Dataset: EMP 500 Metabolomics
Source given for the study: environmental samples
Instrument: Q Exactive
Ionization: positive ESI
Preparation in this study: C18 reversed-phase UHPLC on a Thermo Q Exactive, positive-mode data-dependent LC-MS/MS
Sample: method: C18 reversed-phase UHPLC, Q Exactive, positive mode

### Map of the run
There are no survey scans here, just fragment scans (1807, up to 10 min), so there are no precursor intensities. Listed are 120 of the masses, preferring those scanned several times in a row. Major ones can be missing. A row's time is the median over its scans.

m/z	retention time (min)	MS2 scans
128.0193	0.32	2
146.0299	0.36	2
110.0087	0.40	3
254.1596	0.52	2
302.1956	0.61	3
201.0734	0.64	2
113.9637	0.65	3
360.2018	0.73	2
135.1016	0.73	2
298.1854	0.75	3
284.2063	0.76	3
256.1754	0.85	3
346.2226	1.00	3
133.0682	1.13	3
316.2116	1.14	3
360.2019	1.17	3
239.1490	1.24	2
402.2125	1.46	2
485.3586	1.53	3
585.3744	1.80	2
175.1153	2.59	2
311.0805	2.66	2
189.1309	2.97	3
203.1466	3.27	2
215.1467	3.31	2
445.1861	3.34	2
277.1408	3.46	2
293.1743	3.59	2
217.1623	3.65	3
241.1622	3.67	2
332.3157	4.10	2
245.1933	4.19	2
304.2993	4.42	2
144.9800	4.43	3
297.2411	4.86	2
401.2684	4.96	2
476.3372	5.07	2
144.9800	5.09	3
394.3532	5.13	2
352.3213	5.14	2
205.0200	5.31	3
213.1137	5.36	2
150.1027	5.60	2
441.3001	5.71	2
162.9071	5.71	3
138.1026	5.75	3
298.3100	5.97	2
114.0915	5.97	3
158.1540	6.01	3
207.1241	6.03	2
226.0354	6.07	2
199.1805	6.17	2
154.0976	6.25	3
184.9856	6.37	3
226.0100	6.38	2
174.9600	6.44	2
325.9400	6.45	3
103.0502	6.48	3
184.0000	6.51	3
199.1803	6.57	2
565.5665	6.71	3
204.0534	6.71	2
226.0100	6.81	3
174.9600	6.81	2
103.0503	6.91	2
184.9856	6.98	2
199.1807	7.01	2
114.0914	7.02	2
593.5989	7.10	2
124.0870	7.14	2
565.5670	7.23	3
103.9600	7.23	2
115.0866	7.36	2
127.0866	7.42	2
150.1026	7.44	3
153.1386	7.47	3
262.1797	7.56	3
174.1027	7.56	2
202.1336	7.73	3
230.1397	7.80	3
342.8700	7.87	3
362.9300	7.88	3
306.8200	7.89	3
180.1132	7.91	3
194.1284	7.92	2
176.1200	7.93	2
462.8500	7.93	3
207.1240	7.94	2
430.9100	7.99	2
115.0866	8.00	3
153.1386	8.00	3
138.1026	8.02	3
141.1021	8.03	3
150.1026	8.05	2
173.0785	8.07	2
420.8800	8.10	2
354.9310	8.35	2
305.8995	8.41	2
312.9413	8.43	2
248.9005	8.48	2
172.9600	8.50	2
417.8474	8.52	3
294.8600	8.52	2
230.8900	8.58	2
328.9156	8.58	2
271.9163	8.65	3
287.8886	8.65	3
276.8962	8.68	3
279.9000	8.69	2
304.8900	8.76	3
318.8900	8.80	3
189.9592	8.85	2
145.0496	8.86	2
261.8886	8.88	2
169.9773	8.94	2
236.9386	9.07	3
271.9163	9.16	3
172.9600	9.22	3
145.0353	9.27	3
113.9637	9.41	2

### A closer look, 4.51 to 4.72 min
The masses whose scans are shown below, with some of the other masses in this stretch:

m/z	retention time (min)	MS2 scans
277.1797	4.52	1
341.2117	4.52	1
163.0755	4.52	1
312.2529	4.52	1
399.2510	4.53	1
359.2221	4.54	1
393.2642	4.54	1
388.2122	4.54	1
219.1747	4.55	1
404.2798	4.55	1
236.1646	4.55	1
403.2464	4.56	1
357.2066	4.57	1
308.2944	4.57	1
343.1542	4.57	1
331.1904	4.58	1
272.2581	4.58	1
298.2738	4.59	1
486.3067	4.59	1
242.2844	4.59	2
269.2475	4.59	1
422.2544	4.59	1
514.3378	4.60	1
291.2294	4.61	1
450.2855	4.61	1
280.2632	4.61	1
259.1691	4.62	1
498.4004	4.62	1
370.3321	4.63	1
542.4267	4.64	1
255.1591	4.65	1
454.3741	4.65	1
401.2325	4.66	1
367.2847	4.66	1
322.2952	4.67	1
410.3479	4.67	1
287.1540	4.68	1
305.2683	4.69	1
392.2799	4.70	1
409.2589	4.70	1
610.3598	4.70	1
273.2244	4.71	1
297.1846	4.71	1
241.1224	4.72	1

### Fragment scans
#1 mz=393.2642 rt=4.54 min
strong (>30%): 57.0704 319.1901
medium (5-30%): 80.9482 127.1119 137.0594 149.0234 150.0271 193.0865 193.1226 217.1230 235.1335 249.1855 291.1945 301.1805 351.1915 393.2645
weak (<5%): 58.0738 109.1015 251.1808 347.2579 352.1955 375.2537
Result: The ion is C23H37O5+. Confidence 0.96.
Peak formulas, by exact mass:
57.0704: C4H9+
127.1119: C8H15O+
137.0594: C8H9O2+
149.0234: C8H5O3+
193.0865: C11H13O3+
193.1226: C12H17O2+
217.1230: C14H17O2+
235.1335: C14H19O3+
249.1855: C16H25O2+
291.1945: C18H27O3+
319.1901: C19H27O4+ loss of C4H10O
393.2645: precursor

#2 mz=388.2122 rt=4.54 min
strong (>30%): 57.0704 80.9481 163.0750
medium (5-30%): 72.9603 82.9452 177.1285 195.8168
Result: Ion formula probably C22H30NO5+. Confidence 0.70.
Peak formulas, by exact mass:
57.0704: C4H9+
163.0750: C10H11O2+
177.1285: C12H17O+

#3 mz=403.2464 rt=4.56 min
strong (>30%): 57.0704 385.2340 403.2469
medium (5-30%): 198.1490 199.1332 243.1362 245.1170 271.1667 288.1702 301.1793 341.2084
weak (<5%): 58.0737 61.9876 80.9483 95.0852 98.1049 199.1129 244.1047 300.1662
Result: Formula candidates: C22H36NaO5+, score 0.14. Small ions: 95.0852 C7H11+, 57.0704 C4H9+.

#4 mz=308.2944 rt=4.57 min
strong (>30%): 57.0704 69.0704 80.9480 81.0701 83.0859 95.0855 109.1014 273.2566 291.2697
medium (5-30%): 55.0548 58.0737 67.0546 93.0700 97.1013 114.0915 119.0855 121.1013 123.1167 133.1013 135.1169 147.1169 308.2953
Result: Likely formula C20H37NO ([M+H]+, ion C20H38NO+). Confidence 0.74.
Peak formulas, by exact mass:
55.0548: C4H7+
57.0704: C4H9+
67.0546: C5H7+
69.0704: C5H9+
81.0701: C6H9+
83.0859: C6H11+
93.0700: C7H9+
95.0855: C7H11+
97.1013: C7H13+
109.1014: C8H13+
114.0915: C6H12NO+
119.0855: C9H11+
121.1013: C9H13+
123.1167: C9H15+
133.1013: C10H13+
135.1169: C10H15+
147.1169: C11H15+
273.2566: C20H33+ loss of H2O + NH3
291.2697: C20H35O+ loss of NH3
308.2953: precursor

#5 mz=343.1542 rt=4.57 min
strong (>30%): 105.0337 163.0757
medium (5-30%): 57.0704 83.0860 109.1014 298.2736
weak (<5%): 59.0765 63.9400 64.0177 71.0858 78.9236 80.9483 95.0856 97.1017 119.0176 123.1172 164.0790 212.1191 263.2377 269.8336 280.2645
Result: Tentatively Di(propylene glycol) dibenzoate, CC(COCC(C)OC(=O)c1ccccc1)OC(=O)c1ccccc1 (C20H22O5, [M+H]+). Confidence 0.58. Likely class: Benzene and substituted derivatives.
Peak formulas, by exact mass:
57.0704: C4H9+
83.0860: C6H11+
95.0856: C7H11+
105.0337: C7H5O+
109.1014: C8H13+
163.0757: C10H11O2+
Possible structures for C20H22O5 [M+H]+ (probability):
Di(propylene glycol) dibenzoate, CC(COCC(C)OC(=O)c1ccccc1)OC(=O)c1ccccc1: 58%
2-(2-benzoyloxypropoxy)propyl benzoate, CC(COC(=O)c1ccccc1)OCC(C)OC(=O)c1ccccc1: 11%
3-(3-benzoyloxypropoxy)propyl benzoate, O=C(OCCCOCCCOC(=O)c1ccccc1)c1ccccc1: 10%
2-(1-benzoyloxypropan-2-yloxy)propyl benzoate, CC(COC(=O)c1ccccc1)OC(C)COC(=O)c1ccccc1: 9%
not listed: 12%

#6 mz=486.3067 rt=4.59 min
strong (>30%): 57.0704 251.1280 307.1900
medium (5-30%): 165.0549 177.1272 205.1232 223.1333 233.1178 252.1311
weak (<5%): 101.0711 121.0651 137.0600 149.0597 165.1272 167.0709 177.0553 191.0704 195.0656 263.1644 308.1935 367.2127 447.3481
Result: Likely formula C25H40O8 ([M+NH4]+, ion C25H44NO8+). Confidence 0.91.
Peak formulas, by exact mass:
57.0704: C4H9+
165.0549: C9H9O3+
165.1272: C11H17O+
177.1272: C12H17O+
205.1232: C13H17O2+
223.1333: C13H19O3+
233.1178: C14H17O3+
251.1280: C14H19O4+
307.1900: C18H27O4+

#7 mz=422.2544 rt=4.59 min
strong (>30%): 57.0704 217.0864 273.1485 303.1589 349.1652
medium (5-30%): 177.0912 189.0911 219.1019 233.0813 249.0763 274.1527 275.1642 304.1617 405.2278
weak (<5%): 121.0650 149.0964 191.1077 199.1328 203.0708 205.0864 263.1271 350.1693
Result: Likely formula C23H32O6 ([M+NH4]+, ion C23H36NO6+). Confidence 0.85.
Peak formulas, by exact mass:
57.0704: C4H9+
177.0912: C11H13O2+
189.0911: C12H13O2+
191.1077: C12H15O2+
205.0864: C12H13O3+
217.0864: C13H13O3+
219.1019: C13H15O3+
233.0813: C13H13O4+
249.0763: C13H13O5+
263.1271: C15H19O4+
273.1485: C17H21O3+
275.1642: C17H23O3+
303.1589: C18H23O4+
349.1652: C19H25O6+ loss of C4H11N
405.2278: C23H33O6+ loss of NH3

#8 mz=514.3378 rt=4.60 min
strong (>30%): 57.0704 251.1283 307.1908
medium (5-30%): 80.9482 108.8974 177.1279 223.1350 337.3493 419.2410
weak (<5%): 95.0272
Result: Likely formula C27H44O8 ([M+NH4]+, ion C27H48NO8+). Confidence 0.89.
Peak formulas, by exact mass:
57.0704: C4H9+
177.1279: C12H17O+
251.1283: C14H19O4+
307.1908: C18H27O4+

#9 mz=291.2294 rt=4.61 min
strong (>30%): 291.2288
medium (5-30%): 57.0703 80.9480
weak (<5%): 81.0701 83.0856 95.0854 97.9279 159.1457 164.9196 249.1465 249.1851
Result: Ion formula probably C17H32NaO2+. Another ion of the same compound would help confirm this.

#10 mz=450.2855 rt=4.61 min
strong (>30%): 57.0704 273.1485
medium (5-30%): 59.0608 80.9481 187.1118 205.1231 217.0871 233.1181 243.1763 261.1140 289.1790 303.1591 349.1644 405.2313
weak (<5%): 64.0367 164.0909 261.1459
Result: Ion formula probably C25H40NO6+. Confidence 0.68.
Peak formulas, by exact mass:
57.0704: C4H9+
187.1118: C13H15O+
205.1231: C13H17O2+
217.0871: C13H13O3+
233.1181: C14H17O3+
273.1485: C17H21O3+
289.1790: C18H25O3+
303.1591: C18H23O4+
349.1644: C19H25O6+

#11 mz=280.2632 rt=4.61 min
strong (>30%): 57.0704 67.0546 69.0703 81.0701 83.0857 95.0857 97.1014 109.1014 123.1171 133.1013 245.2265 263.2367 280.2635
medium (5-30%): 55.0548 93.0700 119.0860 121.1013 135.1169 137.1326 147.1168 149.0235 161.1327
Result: Tentatively the lipid FA 18:2 amide (C18H33NO, [M+H]+). Confidence 0.66.
Peak formulas, by exact mass:
55.0548: C4H7+
57.0704: C4H9+
67.0546: C5H7+
69.0703: C5H9+
81.0701: C6H9+
83.0857: C6H11+
93.0700: C7H9+
95.0857: C7H11+
97.1014: C7H13+
109.1014: C8H13+
119.0860: C9H11+
121.1013: C9H13+
123.1171: C9H15+
133.1013: C10H13+
135.1169: C10H15+
137.1326: C10H17+
147.1168: C11H15+
245.2265: C18H29+ loss of H2O + NH3
263.2367: C18H31O+ loss of NH3
280.2635: precursor

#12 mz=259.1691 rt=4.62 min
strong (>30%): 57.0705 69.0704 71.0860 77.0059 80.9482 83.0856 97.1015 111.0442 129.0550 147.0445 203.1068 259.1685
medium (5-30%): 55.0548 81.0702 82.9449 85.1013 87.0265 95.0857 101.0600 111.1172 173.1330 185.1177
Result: Ion formula probably C17H23O2+. Confidence 0.89.
Peak formulas, by exact mass:
55.0548: C4H7+
57.0705: C4H9+
69.0704: C5H9+
71.0860: C5H11+
81.0702: C6H9+
83.0856: C6H11+
85.1013: C6H13+
95.0857: C7H11+
97.1015: C7H13+
101.0600: C5H9O2+
111.0442: C6H7O2+
111.1172: C8H15+
147.0445: C9H7O2+
173.1330: C13H17+ loss of C4H6O2
203.1068: C13H15O2+ loss of C4H8
259.1685: precursor

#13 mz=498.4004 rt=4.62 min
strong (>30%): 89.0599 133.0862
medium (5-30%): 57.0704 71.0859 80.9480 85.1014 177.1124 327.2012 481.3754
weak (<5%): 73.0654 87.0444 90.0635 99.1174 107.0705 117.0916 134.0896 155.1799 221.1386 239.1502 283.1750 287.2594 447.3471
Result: [M+NH4]+ of C25H52O8; a weak lead is CCCCCCCCCCCOCCOCCOCCOCCOCCOCCOCCO or something close to it. Confidence 0.70. Likely class: Organooxygen compounds.
Peak formulas, by exact mass:
57.0704: C4H9+
71.0859: C5H11+
85.1014: C6H13+
87.0444: C4H7O2+
89.0599: C4H9O2+
133.0862: C6H13O3+
177.1124: C8H17O4+
327.2012: C14H31O8+
481.3754: C25H53O8+ loss of NH3

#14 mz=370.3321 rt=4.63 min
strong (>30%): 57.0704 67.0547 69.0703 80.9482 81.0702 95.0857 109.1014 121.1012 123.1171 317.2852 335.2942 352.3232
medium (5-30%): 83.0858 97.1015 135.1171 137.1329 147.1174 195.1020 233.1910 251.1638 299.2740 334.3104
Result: Likely formula C22H43NO3 ([M+H]+, ion C22H44NO3+). Confidence 0.79.
Peak formulas, by exact mass:
57.0704: C4H9+
67.0547: C5H7+
69.0703: C5H9+
81.0702: C6H9+
83.0858: C6H11+
95.0857: C7H11+
97.1015: C7H13+
109.1014: C8H13+
121.1012: C9H13+
123.1171: C9H15+
135.1171: C10H15+
137.1329: C10H17+
147.1174: C11H15+
299.2740: C22H35+
317.2852: C22H37O+ loss of 2 H2O + NH3
334.3104: C22H40NO+ loss of 2 H2O
335.2942: C22H39O2+ loss of H2O + NH3
352.3232: C22H42NO2+ loss of H2O

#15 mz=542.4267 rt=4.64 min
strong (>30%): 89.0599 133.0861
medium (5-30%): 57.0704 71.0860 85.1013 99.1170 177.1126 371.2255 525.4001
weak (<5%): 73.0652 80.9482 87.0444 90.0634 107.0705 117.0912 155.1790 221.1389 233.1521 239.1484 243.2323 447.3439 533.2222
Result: [M+NH4]+ of C27H56O9; a weak lead is CCCCCCCCCCCOCCOCCOCCOCCOCCOCCOCCOCCO or something close to it. Confidence 0.61. Likely class: Organooxygen compounds.
Peak formulas, by exact mass:
57.0704: C4H9+
71.0860: C5H11+
85.1013: C6H13+
89.0599: C4H9O2+
99.1170: C7H15+
133.0861: C6H13O3+
177.1126: C8H17O4+
525.4001: C27H57O9+ loss of NH3

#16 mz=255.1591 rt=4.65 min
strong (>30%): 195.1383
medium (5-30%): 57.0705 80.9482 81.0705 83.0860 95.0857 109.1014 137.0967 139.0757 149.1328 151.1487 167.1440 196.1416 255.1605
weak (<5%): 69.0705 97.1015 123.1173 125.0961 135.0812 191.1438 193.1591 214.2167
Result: Likely formula C14H22O4 ([M+H]+, ion C14H23O4+). Confidence 0.89.
Peak formulas, by exact mass:
57.0705: C4H9+
81.0705: C6H9+
83.0860: C6H11+
95.0857: C7H11+
109.1014: C8H13+
123.1173: C9H15+
137.0967: C9H13O+
139.0757: C8H11O2+
149.1328: C11H17+
151.1487: C11H19+
167.1440: C11H19O+ loss of C3H4O3
195.1383: C12H19O2+ loss of C2H4O2
255.1605: precursor

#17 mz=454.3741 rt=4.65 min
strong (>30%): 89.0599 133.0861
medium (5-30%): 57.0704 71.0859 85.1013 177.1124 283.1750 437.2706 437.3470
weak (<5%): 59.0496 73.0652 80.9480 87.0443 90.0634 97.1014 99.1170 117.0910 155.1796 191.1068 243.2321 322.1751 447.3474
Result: [M+NH4]+ of C23H48O7; a weak lead is CCCCCCCCCCCOCCOCCOCCOCCOCCOCCO or something close to it. Confidence 0.67. Likely class: Organooxygen compounds.
Peak formulas, by exact mass:
57.0704: C4H9+
59.0496: C3H7O+
71.0859: C5H11+
85.1013: C6H13+
89.0599: C4H9O2+
133.0861: C6H13O3+
177.1124: C8H17O4+
191.1068: C12H15O2+
283.1750: C12H27O7+
437.3470: C23H49O7+ loss of NH3

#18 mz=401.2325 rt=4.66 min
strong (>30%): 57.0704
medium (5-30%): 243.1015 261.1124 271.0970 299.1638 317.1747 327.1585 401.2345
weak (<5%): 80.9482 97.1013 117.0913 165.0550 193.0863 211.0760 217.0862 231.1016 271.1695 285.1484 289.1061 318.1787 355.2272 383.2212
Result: The ion is C24H33O5+. Confidence 1.00.
Peak formulas, by exact mass:
57.0704: C4H9+
165.0550: C9H9O3+
193.0863: C11H13O3+
243.1015: C15H15O3+
261.1124: C15H17O4+
271.0970: C16H15O4+
271.1695: C18H23O2+
299.1638: C19H23O3+
317.1747: C19H25O4+ loss of C5H8O
327.1585: C20H23O4+ loss of C4H10O
401.2345: precursor

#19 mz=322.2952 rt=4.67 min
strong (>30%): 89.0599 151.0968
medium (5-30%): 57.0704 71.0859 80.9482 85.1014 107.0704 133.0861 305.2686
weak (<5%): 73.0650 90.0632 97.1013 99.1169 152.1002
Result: [M+NH4]+ of C17H36O4; probably 2-[2-(2-undecoxyethoxy)ethoxy]ethanol, CCCCCCCCCCCOCCOCCOCCO or a near isomer. Confidence 0.72. Likely class: Organooxygen compounds.
Peak formulas, by exact mass:
57.0704: C4H9+
71.0859: C5H11+
85.1014: C6H13+
107.0704: C4H11O3+
151.0968: C6H15O4+
305.2686: C17H37O4+ loss of NH3

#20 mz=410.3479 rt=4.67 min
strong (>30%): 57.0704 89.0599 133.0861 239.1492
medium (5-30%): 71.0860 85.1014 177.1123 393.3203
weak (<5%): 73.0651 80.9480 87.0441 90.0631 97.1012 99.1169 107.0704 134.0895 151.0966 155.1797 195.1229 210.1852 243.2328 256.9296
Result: [M+NH4]+ of C21H44O6; a weak lead is 2-[2-[2-[2-(2-undecoxyethoxy)ethoxy]ethoxy]ethoxy]ethanol, CCCCCCCCCCCOCCOCCOCCOCCOCCO or something close to it. Confidence 0.57. Likely class: Organooxygen compounds.
Peak formulas, by exact mass:
57.0704: C4H9+
71.0860: C5H11+
85.1014: C6H13+
151.0966: C6H15O4+
239.1492: C10H23O6+
393.3203: C21H45O6+ loss of NH3

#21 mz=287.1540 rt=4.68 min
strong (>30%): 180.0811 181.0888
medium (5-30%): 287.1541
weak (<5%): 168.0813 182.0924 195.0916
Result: Likely formula C20H18N2 ([M+H]+, ion C20H19N2+). Confidence 0.72.
Peak formulas, by exact mass:
180.0811: C13H10N+
181.0888: C13H11N+•
195.0916: C13H11N2+ loss of C7H8
287.1541: precursor

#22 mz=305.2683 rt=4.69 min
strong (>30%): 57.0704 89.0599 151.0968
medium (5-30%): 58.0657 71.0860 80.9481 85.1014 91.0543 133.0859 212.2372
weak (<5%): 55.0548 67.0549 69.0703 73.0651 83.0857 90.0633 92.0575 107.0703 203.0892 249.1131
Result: Elutes with scan 19, and the two masses fit one molecule, C17H36O4, as [M+NH4]+ there and [M+H]+ here. [M+H]+ of C17H36O4; a weak lead is 2-[2-(2-undecoxyethoxy)ethoxy]ethanol, CCCCCCCCCCCOCCOCCOCCO or something close to it. Confidence 0.70. Likely class: Organooxygen compounds.
Peak formulas, by exact mass:
57.0704: C4H9+
71.0860: C5H11+
85.1014: C6H13+
91.0543: C7H7+
107.0703: C4H11O3+
151.0968: C6H15O4+

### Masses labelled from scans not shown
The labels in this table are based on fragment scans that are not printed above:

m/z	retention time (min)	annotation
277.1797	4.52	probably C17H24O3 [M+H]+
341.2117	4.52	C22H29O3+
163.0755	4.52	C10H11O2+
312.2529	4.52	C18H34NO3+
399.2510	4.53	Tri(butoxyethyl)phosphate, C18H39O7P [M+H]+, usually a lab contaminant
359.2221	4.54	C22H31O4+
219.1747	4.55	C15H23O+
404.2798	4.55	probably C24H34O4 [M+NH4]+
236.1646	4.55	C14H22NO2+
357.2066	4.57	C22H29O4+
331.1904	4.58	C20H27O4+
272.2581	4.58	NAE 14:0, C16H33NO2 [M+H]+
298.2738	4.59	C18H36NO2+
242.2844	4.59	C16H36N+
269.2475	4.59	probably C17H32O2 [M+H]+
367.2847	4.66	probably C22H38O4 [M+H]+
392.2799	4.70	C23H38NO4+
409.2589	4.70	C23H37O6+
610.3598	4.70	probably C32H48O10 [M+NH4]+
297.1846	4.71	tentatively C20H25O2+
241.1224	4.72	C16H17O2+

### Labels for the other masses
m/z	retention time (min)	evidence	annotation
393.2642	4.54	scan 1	C23H37O5+
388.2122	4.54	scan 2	tentatively C22H30NO5+
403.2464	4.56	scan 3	not assigned
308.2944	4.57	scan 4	probably C20H37NO [M+H]+
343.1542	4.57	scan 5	tentatively Di(propylene glycol) dibenzoate, C20H22O5 [M+H]+, usually a lab contaminant
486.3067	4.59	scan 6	probably C25H40O8 [M+NH4]+
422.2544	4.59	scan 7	probably C23H32O6 [M+NH4]+
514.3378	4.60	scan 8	probably C27H44O8 [M+NH4]+
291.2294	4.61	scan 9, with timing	probably [M+Na]+ of the molecule that gives 269.2475 (C17H32O2)
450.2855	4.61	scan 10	tentatively C25H40NO6+
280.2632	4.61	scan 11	tentatively FA 18:2 amide, C18H33NO [M+H]+
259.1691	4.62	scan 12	tentatively C17H23O2+
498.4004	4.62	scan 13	tentatively CCCCCCCCCCCOCCOCCOCCOCCOCCOCCOCCO or an isomer, C25H52O8 [M+NH4]+, usually a lab contaminant
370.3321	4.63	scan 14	probably C22H43NO3 [M+H]+
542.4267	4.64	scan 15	tentatively CCCCCCCCCCCOCCOCCOCCOCCOCCOCCOCCOCCO or an isomer, C27H56O9 [M+NH4]+, usually a lab contaminant
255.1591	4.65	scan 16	probably C14H22O4 [M+H]+
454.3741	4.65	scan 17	tentatively CCCCCCCCCCCOCCOCCOCCOCCOCCOCCO or an isomer, C23H48O7 [M+NH4]+, usually a lab contaminant
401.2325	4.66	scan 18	C24H33O5+
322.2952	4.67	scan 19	likely 2-[2-(2-undecoxyethoxy)ethoxy]ethanol or an isomer, C17H36O4 [M+NH4]+, usually a lab contaminant
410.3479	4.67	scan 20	tentatively 2-[2-[2-[2-(2-undecoxyethoxy)ethoxy]ethoxy]ethoxy]ethanol or an isomer, C21H44O6 [M+NH4]+, usually a lab contaminant
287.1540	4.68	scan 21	probably C20H18N2 [M+H]+
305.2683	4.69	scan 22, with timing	probably [M+H]+ of the molecule that gives 322.2952 (likely 2-[2-(2-undecoxyethoxy)ethoxy]ethanol or an isomer), usually a lab contaminant
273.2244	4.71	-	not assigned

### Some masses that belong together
- At 4.59 min, 2 masses probably come from one molecule, C17H32O2: 269.2475 [M+H]+ and 291.2294 [M+Na]+.
- At 4.67 min, 2 masses probably come from one molecule, likely 2-[2-(2-undecoxyethoxy)ethoxy]ethanol or an isomer (C17H36O4), usually a lab contaminant: 322.2952 [M+NH4]+ and 305.2683 [M+H]+.